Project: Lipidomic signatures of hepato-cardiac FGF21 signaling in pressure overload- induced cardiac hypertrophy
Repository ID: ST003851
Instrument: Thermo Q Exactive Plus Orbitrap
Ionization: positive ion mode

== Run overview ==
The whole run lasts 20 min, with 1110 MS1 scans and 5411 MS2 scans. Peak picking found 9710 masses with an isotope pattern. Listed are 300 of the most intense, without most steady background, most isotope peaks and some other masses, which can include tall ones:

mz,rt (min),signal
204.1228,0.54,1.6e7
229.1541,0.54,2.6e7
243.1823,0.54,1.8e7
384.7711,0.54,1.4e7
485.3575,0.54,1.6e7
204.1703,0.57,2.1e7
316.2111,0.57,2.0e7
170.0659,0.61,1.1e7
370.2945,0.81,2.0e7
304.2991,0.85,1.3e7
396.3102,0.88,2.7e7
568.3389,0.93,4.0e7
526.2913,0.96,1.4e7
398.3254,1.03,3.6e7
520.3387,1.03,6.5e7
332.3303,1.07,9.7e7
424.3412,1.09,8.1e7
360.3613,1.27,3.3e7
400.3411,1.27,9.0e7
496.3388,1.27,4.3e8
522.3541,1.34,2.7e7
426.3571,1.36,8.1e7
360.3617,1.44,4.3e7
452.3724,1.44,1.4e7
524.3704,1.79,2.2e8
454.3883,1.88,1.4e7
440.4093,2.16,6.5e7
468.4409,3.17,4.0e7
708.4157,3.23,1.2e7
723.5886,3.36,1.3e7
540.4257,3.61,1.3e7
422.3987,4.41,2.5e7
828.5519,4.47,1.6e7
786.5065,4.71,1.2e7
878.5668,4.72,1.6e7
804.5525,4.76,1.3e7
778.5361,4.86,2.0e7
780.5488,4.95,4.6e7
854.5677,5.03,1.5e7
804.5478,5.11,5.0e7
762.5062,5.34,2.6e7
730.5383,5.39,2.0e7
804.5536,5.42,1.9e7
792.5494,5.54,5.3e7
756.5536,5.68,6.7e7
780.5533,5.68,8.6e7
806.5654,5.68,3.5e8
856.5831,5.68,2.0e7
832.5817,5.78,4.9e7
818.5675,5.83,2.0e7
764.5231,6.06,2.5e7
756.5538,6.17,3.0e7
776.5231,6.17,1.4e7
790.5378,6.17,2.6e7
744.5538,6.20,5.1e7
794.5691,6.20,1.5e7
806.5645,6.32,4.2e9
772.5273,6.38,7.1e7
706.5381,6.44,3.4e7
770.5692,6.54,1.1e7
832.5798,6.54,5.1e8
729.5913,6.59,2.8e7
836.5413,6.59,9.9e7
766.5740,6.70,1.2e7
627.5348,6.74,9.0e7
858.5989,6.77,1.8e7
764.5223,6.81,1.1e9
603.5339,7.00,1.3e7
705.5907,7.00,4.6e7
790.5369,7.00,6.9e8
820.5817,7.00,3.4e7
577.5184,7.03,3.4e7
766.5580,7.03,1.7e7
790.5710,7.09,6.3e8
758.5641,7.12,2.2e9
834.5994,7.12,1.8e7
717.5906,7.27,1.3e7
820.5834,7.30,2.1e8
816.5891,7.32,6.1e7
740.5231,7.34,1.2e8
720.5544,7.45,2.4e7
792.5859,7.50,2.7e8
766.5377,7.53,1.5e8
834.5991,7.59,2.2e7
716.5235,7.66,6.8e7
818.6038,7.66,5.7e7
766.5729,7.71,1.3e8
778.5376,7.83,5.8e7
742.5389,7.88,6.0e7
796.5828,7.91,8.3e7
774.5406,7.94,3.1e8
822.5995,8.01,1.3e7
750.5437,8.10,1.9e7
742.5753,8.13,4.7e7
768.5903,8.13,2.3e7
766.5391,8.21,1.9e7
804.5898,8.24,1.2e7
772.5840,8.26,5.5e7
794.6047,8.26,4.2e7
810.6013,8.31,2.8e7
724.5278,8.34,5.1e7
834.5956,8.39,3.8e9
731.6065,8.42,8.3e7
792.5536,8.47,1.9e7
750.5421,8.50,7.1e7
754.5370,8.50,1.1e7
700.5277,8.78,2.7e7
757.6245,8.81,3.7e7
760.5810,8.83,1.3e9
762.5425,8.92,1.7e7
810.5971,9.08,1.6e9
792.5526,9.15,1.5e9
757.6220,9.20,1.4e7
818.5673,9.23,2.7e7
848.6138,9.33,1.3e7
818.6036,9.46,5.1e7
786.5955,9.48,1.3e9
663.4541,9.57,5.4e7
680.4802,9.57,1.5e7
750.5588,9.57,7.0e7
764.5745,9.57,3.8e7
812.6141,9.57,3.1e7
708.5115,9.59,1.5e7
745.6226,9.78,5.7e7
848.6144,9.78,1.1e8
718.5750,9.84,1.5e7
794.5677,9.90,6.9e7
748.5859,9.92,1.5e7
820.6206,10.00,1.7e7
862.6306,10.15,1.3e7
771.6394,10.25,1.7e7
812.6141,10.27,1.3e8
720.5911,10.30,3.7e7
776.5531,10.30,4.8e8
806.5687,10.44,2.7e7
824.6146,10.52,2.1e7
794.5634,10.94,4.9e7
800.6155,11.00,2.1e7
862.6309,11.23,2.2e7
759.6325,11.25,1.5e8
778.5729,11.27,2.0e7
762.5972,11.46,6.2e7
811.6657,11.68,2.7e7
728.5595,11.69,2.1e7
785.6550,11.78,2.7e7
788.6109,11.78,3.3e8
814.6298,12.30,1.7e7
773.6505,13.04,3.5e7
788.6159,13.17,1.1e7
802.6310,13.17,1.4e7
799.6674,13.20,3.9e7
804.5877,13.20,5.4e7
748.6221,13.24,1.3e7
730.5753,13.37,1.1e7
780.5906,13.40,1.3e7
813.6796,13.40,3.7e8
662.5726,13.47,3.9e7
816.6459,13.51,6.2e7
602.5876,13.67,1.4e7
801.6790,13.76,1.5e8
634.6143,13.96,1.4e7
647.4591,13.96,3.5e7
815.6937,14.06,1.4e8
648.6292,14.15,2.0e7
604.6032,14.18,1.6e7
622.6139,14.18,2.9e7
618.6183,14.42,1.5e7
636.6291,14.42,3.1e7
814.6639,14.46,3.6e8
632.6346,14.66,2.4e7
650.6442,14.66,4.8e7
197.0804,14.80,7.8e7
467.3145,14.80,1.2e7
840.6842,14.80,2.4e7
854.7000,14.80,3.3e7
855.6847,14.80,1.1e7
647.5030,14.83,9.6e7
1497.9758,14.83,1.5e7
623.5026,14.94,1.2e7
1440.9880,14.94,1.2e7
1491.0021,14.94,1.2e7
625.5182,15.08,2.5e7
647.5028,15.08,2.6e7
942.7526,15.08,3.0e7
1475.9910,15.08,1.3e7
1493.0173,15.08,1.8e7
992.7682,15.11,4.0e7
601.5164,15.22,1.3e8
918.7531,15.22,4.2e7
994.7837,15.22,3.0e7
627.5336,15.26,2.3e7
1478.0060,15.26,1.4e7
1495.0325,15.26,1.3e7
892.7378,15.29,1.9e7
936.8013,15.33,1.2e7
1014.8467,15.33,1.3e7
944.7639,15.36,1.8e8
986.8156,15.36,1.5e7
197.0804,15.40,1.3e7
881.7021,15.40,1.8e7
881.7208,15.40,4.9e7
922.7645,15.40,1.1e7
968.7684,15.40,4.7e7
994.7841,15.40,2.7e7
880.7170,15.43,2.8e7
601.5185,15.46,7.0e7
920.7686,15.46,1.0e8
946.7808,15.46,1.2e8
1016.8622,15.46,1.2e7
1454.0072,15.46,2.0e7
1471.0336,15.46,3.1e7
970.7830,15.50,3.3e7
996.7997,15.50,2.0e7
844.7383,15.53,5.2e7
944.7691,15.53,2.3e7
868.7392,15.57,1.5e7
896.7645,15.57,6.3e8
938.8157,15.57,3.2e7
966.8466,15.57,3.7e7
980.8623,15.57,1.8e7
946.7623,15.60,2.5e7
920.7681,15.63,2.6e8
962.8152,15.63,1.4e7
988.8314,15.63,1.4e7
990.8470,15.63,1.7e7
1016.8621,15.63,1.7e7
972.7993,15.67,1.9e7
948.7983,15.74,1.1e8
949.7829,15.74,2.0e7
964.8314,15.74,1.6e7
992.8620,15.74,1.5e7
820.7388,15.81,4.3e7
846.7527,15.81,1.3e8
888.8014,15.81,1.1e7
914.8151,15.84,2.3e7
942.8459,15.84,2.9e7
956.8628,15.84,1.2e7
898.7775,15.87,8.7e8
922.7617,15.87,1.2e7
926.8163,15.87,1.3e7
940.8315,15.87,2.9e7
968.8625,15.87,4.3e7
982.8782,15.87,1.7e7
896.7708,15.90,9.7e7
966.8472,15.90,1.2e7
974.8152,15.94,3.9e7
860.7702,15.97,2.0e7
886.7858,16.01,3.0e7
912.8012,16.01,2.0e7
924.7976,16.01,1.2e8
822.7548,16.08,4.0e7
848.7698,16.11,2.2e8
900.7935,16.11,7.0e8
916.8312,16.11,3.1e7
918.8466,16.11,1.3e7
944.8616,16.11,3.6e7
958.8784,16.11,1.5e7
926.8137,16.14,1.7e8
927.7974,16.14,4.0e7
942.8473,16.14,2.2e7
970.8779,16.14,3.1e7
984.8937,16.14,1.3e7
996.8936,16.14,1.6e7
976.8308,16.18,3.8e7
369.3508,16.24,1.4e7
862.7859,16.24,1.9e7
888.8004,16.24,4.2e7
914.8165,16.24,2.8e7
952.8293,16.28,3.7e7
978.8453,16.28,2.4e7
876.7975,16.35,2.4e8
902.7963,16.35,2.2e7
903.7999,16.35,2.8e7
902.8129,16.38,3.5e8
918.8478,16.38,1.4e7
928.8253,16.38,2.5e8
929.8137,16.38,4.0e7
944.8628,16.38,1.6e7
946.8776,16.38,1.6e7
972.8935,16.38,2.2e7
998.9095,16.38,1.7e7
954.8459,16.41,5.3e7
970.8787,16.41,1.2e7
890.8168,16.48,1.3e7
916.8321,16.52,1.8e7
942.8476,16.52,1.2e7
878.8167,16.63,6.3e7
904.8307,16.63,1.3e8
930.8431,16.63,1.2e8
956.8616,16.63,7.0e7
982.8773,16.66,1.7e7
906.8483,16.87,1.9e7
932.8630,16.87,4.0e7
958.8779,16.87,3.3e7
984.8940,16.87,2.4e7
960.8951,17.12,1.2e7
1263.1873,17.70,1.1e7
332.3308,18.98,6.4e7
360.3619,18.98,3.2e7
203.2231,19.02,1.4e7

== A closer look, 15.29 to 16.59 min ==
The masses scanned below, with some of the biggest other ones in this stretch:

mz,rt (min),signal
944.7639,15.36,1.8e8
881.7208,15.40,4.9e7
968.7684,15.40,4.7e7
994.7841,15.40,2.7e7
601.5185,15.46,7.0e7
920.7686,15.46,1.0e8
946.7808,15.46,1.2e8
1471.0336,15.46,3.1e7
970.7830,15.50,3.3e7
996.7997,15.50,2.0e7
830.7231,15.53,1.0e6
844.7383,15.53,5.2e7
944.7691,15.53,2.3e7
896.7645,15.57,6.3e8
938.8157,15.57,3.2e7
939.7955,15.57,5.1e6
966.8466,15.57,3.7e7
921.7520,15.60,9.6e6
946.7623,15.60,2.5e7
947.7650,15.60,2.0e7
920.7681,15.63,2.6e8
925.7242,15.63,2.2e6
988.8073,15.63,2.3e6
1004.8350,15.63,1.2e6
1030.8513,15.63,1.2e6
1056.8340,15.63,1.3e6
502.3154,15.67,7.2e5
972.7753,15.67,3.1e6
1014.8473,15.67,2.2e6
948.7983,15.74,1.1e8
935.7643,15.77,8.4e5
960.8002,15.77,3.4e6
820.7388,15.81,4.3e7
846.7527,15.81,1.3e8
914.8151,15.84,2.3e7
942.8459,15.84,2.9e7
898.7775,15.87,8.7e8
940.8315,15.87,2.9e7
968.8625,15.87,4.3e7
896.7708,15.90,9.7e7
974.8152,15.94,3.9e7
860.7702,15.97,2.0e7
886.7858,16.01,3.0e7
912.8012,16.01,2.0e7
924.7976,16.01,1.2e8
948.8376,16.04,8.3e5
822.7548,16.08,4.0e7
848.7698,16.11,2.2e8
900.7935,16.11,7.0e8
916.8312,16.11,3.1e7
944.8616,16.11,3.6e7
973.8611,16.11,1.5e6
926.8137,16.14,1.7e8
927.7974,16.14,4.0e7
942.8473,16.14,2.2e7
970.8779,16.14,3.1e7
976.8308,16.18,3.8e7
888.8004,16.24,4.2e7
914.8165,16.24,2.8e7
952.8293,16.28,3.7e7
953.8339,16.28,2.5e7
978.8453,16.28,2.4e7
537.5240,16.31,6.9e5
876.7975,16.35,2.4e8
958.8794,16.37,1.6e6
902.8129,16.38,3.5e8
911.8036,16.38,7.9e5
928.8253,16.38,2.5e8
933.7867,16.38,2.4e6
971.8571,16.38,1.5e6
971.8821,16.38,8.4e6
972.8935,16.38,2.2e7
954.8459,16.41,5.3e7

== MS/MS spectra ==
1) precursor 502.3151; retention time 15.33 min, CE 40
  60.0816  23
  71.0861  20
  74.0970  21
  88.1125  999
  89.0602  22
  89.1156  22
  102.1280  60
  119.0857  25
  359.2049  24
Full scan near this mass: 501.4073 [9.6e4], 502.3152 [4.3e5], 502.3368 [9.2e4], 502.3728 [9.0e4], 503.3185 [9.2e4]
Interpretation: Ion formula probably C29H44NO6+. The call may need more than this one scan. (p = 0.77)

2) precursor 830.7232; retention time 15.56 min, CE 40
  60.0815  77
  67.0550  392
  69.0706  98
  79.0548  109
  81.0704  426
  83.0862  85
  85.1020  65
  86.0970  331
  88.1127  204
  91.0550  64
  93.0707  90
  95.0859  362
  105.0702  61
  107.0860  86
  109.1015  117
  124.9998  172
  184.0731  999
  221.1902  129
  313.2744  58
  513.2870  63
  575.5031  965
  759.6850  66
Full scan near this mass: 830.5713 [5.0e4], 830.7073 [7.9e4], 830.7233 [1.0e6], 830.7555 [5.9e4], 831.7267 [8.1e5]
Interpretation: By mass alone: 109.1015 C8H13+, 107.0860 C8H11+, 105.0702 C8H9+, 95.0859 C7H11+, 93.0707 C7H9+, 91.0550 C7H7+, 88.1127 C5H14N+, 86.0970 C5H12N+, 85.1020 C6H13+, 83.0862 C6H11+, 81.0704 C6H9+, 79.0548 C6H7+, 69.0706 C5H9+, 67.0550 C5H7+, 60.0815 C3H10N+.

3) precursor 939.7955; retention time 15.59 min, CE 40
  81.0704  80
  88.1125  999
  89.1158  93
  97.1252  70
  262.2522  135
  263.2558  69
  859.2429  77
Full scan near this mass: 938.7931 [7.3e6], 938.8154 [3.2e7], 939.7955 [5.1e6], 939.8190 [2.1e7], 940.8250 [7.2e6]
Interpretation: By mass alone: 88.1125 C5H14N+, 81.0704 C6H9+. The spectrum may be mixed.

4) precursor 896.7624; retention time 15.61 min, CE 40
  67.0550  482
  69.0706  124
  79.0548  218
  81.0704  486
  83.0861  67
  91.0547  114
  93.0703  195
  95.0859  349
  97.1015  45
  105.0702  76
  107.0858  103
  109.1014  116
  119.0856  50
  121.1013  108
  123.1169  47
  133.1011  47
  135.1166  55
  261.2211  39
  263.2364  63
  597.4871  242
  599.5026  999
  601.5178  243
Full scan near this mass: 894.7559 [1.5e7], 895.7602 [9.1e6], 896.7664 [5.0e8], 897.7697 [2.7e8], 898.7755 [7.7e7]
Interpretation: Ion formula probably C57H102NO6+.
Peak assignments:
67.0550 C5H7+
69.0706 C5H9+
79.0548 C6H7+
81.0704 C6H9+
83.0861 C6H11+
91.0547 C7H7+
93.0703 C7H9+
95.0859 C7H11+
97.1015 C7H13+
105.0702 C8H9+
107.0858 C8H11+
109.1014 C8H13+
119.0856 C9H11+
121.1013 C9H13+
123.1169 C9H15+
133.1011 C10H13+
135.1166 C10H15+
263.2364 C18H31O+
597.4871 C39H65O4+
599.5026 C39H67O4+
601.5178 C39H69O4+

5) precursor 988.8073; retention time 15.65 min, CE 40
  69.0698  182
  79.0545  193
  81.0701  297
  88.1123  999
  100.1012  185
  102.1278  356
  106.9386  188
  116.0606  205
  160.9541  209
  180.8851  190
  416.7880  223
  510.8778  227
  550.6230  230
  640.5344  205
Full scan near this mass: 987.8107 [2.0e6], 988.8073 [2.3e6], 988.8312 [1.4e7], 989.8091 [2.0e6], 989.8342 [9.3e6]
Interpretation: By mass alone: 102.1278 C6H16N+, 88.1123 C5H14N+, 81.0701 C6H9+, 79.0545 C6H7+, 69.0698 C5H9+. The spectrum may be mixed.

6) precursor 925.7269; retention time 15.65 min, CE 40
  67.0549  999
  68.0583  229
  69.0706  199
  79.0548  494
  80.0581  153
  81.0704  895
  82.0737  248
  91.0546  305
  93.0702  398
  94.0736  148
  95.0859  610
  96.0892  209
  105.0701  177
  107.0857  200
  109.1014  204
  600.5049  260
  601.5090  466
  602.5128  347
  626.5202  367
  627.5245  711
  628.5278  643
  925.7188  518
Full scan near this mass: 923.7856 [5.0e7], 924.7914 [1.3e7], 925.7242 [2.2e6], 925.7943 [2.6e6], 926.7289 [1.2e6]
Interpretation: By mass alone: 109.1014 C8H13+, 107.0857 C8H11+, 105.0701 C8H9+, 95.0859 C7H11+, 93.0702 C7H9+, 91.0546 C7H7+, 81.0704 C6H9+, 79.0548 C6H7+, 69.0706 C5H9+, 67.0549 C5H7+. Possible markers: 91.0546 (benzyl or tropylium). The spectrum may be mixed.

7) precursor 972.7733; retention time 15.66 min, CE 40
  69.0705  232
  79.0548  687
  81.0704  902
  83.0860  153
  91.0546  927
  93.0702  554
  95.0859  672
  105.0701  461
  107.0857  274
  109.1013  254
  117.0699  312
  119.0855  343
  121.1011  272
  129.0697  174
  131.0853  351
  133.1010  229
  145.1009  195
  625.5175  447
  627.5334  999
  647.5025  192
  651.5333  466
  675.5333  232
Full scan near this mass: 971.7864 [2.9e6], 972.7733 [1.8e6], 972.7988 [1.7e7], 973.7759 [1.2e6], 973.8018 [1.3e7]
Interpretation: By mass alone: 145.1009 C11H13+, 133.1010 C10H13+, 131.0853 C10H11+, 129.0697 C10H9+, 121.1011 C9H13+, 119.0855 C9H11+, 117.0699 C9H9+, 109.1013 C8H13+, 107.0857 C8H11+, 105.0701 C8H9+, 95.0859 C7H11+, 93.0702 C7H9+, 91.0546 C7H7+, 83.0860 C6H11+, 81.0704 C6H9+, 79.0548 C6H7+, 69.0705 C5H9+. Possible markers: 91.0546 (benzyl or tropylium). The spectrum may be mixed.

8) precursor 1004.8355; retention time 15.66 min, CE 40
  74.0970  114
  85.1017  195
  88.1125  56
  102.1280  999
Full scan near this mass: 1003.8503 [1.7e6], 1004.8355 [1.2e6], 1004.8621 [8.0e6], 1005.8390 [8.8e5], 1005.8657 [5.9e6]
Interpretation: By mass alone: 102.1280 C6H16N+, 88.1125 C5H14N+, 85.1017 C6H13+, 74.0970 C4H12N+. The spectrum may be mixed.

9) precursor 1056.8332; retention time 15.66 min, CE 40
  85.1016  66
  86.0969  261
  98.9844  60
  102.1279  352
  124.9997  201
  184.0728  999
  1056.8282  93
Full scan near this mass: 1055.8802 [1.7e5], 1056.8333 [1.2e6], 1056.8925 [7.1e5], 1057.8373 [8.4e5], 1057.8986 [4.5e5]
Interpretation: Ion C64H115NO8P+, likely [M+H]+ of C64H114NO8P; structure open. (p = 0.90). Likely class: Glycerophospholipids.
Peak assignments:
85.1016 C6H13+
86.0969 C5H12N+
98.9844 H4O4P+
102.1279 C6H16N+
124.9997 C2H6O4P+
1056.8282 precursor

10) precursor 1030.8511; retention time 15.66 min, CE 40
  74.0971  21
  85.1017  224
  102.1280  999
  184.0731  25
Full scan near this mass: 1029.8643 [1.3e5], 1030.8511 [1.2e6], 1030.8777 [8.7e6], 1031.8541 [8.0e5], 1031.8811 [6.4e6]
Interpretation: By mass alone: 102.1280 C6H16N+, 85.1017 C6H13+. The spectrum may be mixed.

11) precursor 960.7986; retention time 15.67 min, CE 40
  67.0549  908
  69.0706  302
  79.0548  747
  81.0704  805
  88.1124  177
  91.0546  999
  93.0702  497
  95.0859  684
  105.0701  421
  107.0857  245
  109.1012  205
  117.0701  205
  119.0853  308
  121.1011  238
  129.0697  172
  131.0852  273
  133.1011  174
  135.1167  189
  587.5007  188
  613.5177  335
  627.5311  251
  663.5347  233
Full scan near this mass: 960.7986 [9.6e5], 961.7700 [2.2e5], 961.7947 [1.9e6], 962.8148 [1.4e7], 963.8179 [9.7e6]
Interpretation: By mass alone: 135.1167 C10H15+, 133.1011 C10H13+, 131.0852 C10H11+, 129.0697 C10H9+, 121.1011 C9H13+, 119.0853 C9H11+, 117.0701 C9H9+, 109.1012 C8H13+, 107.0857 C8H11+, 105.0701 C8H9+, 95.0859 C7H11+, 93.0702 C7H9+, 91.0546 C7H7+, 88.1124 C5H14N+, 81.0704 C6H9+, 79.0548 C6H7+, 69.0706 C5H9+, 67.0549 C5H7+. Possible markers: 91.0546 (benzyl or tropylium).

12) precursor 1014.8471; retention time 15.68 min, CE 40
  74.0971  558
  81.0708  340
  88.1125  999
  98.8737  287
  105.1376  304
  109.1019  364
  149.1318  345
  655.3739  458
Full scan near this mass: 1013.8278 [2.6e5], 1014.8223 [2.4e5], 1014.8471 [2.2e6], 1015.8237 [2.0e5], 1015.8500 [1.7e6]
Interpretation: Ion formula probably C66H112NO6+. (p = 0.66).
Peak assignments:
81.0708 C6H9+
109.1019 C8H13+

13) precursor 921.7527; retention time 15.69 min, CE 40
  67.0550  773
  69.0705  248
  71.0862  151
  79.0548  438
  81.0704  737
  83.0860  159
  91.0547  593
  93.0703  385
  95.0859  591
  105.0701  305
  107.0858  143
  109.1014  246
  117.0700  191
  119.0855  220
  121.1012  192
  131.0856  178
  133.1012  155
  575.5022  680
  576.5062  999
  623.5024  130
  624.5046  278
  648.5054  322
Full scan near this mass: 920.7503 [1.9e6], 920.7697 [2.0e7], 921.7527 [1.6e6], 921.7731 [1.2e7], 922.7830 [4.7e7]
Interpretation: By mass alone: 133.1012 C10H13+, 131.0856 C10H11+, 121.1012 C9H13+, 119.0855 C9H11+, 117.0700 C9H9+, 109.1014 C8H13+, 107.0858 C8H11+, 105.0701 C8H9+, 95.0859 C7H11+, 93.0703 C7H9+, 91.0547 C7H7+, 83.0860 C6H11+, 81.0704 C6H9+, 79.0548 C6H7+, 71.0862 C5H11+, 69.0705 C5H9+, 67.0550 C5H7+. Possible markers: 91.0547 (benzyl or tropylium). The spectrum may be mixed.

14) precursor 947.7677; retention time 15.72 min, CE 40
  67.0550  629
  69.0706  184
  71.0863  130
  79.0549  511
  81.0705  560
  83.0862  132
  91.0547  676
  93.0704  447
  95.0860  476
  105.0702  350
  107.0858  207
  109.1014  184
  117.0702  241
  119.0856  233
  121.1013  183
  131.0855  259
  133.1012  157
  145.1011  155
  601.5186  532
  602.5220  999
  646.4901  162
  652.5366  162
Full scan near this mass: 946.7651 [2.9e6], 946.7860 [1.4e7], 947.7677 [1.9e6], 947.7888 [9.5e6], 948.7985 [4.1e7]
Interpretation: By mass alone: 145.1011 C11H13+, 133.1012 C10H13+, 131.0855 C10H11+, 121.1013 C9H13+, 119.0856 C9H11+, 117.0702 C9H9+, 109.1014 C8H13+, 107.0858 C8H11+, 105.0702 C8H9+, 95.0860 C7H11+, 93.0704 C7H9+, 91.0547 C7H7+, 83.0862 C6H11+, 81.0705 C6H9+, 79.0549 C6H7+, 71.0863 C5H11+, 69.0706 C5H9+, 67.0550 C5H7+. Possible markers: 91.0547 (benzyl or tropylium). The spectrum may be mixed.

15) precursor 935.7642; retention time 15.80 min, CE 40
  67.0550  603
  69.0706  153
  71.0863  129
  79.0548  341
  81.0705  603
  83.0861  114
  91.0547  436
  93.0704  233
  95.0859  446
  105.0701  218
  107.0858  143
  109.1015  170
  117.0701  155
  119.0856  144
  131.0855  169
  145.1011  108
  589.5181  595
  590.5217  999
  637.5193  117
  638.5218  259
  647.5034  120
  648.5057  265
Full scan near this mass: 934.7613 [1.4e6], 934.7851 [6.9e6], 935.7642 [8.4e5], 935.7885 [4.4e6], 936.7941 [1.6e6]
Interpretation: By mass alone: 145.1011 C11H13+, 131.0855 C10H11+, 119.0856 C9H11+, 117.0701 C9H9+, 109.1015 C8H13+, 107.0858 C8H11+, 105.0701 C8H9+, 95.0859 C7H11+, 93.0704 C7H9+, 91.0547 C7H7+, 83.0861 C6H11+, 81.0705 C6H9+, 79.0548 C6H7+, 71.0863 C5H11+, 69.0706 C5H9+, 67.0550 C5H7+. Possible markers: 91.0547 (benzyl or tropylium). The spectrum may be mixed.

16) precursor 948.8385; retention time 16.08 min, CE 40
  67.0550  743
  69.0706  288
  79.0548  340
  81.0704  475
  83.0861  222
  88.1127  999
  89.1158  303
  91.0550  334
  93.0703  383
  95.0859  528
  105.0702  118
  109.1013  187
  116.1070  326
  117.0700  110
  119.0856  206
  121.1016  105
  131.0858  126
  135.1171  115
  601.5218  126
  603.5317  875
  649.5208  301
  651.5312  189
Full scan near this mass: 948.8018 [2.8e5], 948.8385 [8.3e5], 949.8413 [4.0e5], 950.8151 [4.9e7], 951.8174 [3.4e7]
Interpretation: Ion formula probably C62H110NO5+. This ion alone may not settle the call. (p = 0.73).
Peak assignments:
67.0550 C5H7+
69.0706 C5H9+
79.0548 C6H7+
81.0704 C6H9+
83.0861 C6H11+
88.1127 C5H14N+
91.0550 C7H7+
93.0703 C7H9+
95.0859 C7H11+
105.0702 C8H9+
109.1013 C8H13+
116.1070 C6H14NO+
117.0700 C9H9+
119.0856 C9H11+
121.1016 C9H13+
131.0858 C10H11+
135.1171 C10H15+
601.5218 C39H69O4+
649.5208 C43H69O4+

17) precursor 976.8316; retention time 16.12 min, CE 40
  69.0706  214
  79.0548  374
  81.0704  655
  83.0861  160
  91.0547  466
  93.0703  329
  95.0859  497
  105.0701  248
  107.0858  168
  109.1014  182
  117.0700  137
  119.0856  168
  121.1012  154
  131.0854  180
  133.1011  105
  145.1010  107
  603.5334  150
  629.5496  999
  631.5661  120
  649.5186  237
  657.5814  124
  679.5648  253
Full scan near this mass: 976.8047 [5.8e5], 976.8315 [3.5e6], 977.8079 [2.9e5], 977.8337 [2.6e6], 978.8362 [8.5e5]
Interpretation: Ion formula probably C61H111NNaO6+. This ion alone may not settle the call. (p = 0.87).
Peak assignments:
69.0706 C5H9+
79.0548 C6H7+
81.0704 C6H9+
83.0861 C6H11+
91.0547 C7H7+
93.0703 C7H9+
95.0859 C7H11+
105.0701 C8H9+
107.0858 C8H11+
109.1014 C8H13+
117.0700 C9H9+
119.0856 C9H11+
121.1012 C9H13+
131.0854 C10H11+
133.1011 C10H13+
145.1010 C11H13+
649.5186 C41H70NaO4+

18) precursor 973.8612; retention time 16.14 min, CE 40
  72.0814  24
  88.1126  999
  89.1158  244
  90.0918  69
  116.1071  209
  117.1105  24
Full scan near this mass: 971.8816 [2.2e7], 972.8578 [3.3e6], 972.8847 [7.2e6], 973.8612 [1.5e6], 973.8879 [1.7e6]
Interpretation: By mass alone: 90.0918 C4H12NO+, 88.1126 C5H14N+. The spectrum may be mixed.

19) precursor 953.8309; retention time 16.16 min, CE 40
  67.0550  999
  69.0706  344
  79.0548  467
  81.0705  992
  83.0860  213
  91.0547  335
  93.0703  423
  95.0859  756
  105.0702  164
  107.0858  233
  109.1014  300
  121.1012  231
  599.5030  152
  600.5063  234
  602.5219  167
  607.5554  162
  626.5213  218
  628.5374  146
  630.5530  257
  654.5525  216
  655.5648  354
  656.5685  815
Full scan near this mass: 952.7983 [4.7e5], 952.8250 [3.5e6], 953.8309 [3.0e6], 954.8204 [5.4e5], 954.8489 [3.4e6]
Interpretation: Ion formula probably C61H110NO6+.

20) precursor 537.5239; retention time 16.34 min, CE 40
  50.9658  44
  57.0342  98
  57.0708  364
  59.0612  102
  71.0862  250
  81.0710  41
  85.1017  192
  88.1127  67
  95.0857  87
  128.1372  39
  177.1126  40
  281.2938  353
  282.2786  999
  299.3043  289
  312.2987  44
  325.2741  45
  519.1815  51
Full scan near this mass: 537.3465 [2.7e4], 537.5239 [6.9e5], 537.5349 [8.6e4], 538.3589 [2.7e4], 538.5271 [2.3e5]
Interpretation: By mass alone: 95.0857 C7H11+, 88.1127 C5H14N+, 85.1017 C6H13+, 71.0862 C5H11+, 59.0612 C2H7N2+, 57.0708 C4H9+, 57.0342 C3H5O+.

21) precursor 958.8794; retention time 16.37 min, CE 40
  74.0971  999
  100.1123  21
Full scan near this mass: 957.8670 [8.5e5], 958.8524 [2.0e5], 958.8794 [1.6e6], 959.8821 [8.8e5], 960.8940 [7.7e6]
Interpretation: Ion formula probably C61H116NO6+. (p = 0.60)

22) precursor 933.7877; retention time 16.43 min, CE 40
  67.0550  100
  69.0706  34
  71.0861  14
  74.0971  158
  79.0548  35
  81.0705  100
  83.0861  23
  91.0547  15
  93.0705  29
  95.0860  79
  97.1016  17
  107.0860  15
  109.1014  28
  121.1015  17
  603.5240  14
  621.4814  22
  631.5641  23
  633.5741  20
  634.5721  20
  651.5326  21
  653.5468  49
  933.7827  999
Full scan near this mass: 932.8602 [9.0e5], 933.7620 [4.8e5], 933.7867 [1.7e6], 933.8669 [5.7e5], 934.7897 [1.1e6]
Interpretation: By mass alone: 121.1015 C9H13+, 109.1014 C8H13+, 107.0860 C8H11+, 97.1016 C7H13+, 95.0860 C7H11+, 93.0705 C7H9+, 91.0547 C7H7+, 83.0861 C6H11+, 81.0705 C6H9+, 79.0548 C6H7+, 74.0971 C4H12N+, 71.0861 C5H11+, 69.0706 C5H9+, 67.0550 C5H7+.

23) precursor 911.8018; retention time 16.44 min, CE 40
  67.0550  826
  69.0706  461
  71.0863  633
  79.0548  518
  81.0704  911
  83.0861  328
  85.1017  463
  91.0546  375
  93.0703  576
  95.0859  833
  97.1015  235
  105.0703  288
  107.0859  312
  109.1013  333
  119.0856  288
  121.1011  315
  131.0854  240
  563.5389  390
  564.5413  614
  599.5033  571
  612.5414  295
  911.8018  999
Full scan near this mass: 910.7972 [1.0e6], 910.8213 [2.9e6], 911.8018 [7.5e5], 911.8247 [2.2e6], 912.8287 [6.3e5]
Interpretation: By mass alone: 131.0854 C10H11+, 121.1011 C9H13+, 119.0856 C9H11+, 109.1013 C8H13+, 107.0859 C8H11+, 105.0703 C8H9+, 97.1015 C7H13+, 95.0859 C7H11+, 93.0703 C7H9+, 91.0546 C7H7+, 85.1017 C6H13+, 83.0861 C6H11+, 81.0704 C6H9+, 79.0548 C6H7+, 71.0863 C5H11+, 69.0706 C5H9+, 67.0550 C5H7+. Possible markers: 91.0546 (benzyl or tropylium). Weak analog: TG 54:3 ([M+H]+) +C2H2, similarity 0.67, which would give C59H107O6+. The spectrum may be mixed.

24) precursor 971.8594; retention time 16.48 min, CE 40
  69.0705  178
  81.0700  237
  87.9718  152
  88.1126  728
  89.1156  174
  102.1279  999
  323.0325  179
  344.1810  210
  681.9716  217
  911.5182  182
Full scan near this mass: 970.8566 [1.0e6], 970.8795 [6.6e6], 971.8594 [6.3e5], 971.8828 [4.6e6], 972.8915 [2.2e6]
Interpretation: By mass alone: 102.1279 C6H16N+, 88.1126 C5H14N+, 81.0700 C6H9+, 69.0705 C5H9+. The spectrum may be mixed.

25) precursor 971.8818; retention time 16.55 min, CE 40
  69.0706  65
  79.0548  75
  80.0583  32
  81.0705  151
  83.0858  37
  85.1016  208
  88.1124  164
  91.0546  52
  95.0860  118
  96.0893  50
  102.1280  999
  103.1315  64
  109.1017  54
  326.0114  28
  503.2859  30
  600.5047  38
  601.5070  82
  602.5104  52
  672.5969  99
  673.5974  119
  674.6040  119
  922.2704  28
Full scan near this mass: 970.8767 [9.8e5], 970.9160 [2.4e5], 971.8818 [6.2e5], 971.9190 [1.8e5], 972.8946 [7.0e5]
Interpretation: Ion formula probably C62H116NO6+. The selected precursor is its M+1 isotope peak. (p = 0.79)

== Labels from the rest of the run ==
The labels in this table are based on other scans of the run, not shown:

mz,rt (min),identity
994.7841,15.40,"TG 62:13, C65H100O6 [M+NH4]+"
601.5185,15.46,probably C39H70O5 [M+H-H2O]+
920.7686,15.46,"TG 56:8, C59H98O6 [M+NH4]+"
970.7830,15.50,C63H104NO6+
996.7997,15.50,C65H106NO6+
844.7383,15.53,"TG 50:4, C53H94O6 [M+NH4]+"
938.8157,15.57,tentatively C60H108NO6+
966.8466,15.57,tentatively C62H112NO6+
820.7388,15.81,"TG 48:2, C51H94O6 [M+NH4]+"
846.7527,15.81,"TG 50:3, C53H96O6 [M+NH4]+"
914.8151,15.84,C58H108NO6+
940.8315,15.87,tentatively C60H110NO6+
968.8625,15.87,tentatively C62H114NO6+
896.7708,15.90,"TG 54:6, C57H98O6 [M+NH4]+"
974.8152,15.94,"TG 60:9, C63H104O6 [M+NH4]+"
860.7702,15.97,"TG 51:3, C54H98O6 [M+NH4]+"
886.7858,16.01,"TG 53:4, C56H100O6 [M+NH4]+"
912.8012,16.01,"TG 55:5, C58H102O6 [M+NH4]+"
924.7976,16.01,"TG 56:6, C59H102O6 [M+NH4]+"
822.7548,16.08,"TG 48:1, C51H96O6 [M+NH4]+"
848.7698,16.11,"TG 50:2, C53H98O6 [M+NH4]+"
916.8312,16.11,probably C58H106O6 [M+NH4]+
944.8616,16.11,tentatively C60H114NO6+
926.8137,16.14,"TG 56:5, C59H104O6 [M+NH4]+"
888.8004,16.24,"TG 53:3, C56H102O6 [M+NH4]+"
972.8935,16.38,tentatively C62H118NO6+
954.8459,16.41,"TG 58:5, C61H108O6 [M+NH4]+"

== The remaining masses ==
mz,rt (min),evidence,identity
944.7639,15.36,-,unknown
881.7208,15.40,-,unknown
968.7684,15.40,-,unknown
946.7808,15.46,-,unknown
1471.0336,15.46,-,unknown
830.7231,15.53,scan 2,unknown
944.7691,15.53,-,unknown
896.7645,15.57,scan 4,tentatively C57H102NO6+
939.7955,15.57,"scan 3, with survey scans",probably an isotope peak of 938.7933
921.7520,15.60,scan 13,unknown
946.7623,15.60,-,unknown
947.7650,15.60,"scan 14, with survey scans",probably an isotope peak of 946.7623
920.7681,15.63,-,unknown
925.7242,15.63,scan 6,unknown
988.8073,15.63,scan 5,unknown
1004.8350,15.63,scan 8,unknown
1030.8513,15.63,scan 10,unknown
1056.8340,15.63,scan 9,probably C64H114NO8P [M+H]+
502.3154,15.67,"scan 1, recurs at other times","tentatively C29H44NO6+ (perhaps background, or a peak's tail)"
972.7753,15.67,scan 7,unknown
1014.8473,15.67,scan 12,tentatively C66H112NO6+
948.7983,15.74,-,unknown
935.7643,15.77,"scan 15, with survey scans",probably an isotope peak of 934.7614
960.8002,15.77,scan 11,unknown
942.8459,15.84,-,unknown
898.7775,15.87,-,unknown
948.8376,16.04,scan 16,tentatively C62H110NO5+
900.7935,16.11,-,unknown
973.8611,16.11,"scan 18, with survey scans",probably an isotope peak of 972.8578
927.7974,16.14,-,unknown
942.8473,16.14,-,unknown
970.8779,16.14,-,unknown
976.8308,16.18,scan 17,tentatively C61H111NNaO6+
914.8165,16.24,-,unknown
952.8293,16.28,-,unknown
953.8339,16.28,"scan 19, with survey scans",probably an isotope peak of 952.8293
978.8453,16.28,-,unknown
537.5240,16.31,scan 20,unknown
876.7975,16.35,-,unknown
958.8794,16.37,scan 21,tentatively C61H116NO6+
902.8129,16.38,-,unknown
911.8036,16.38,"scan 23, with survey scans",probably an isotope peak of 910.7963
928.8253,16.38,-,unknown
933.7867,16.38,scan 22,unknown
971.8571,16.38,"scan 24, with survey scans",probably an isotope peak of 970.8540
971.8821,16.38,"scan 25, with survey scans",probably an isotope peak of 970.8787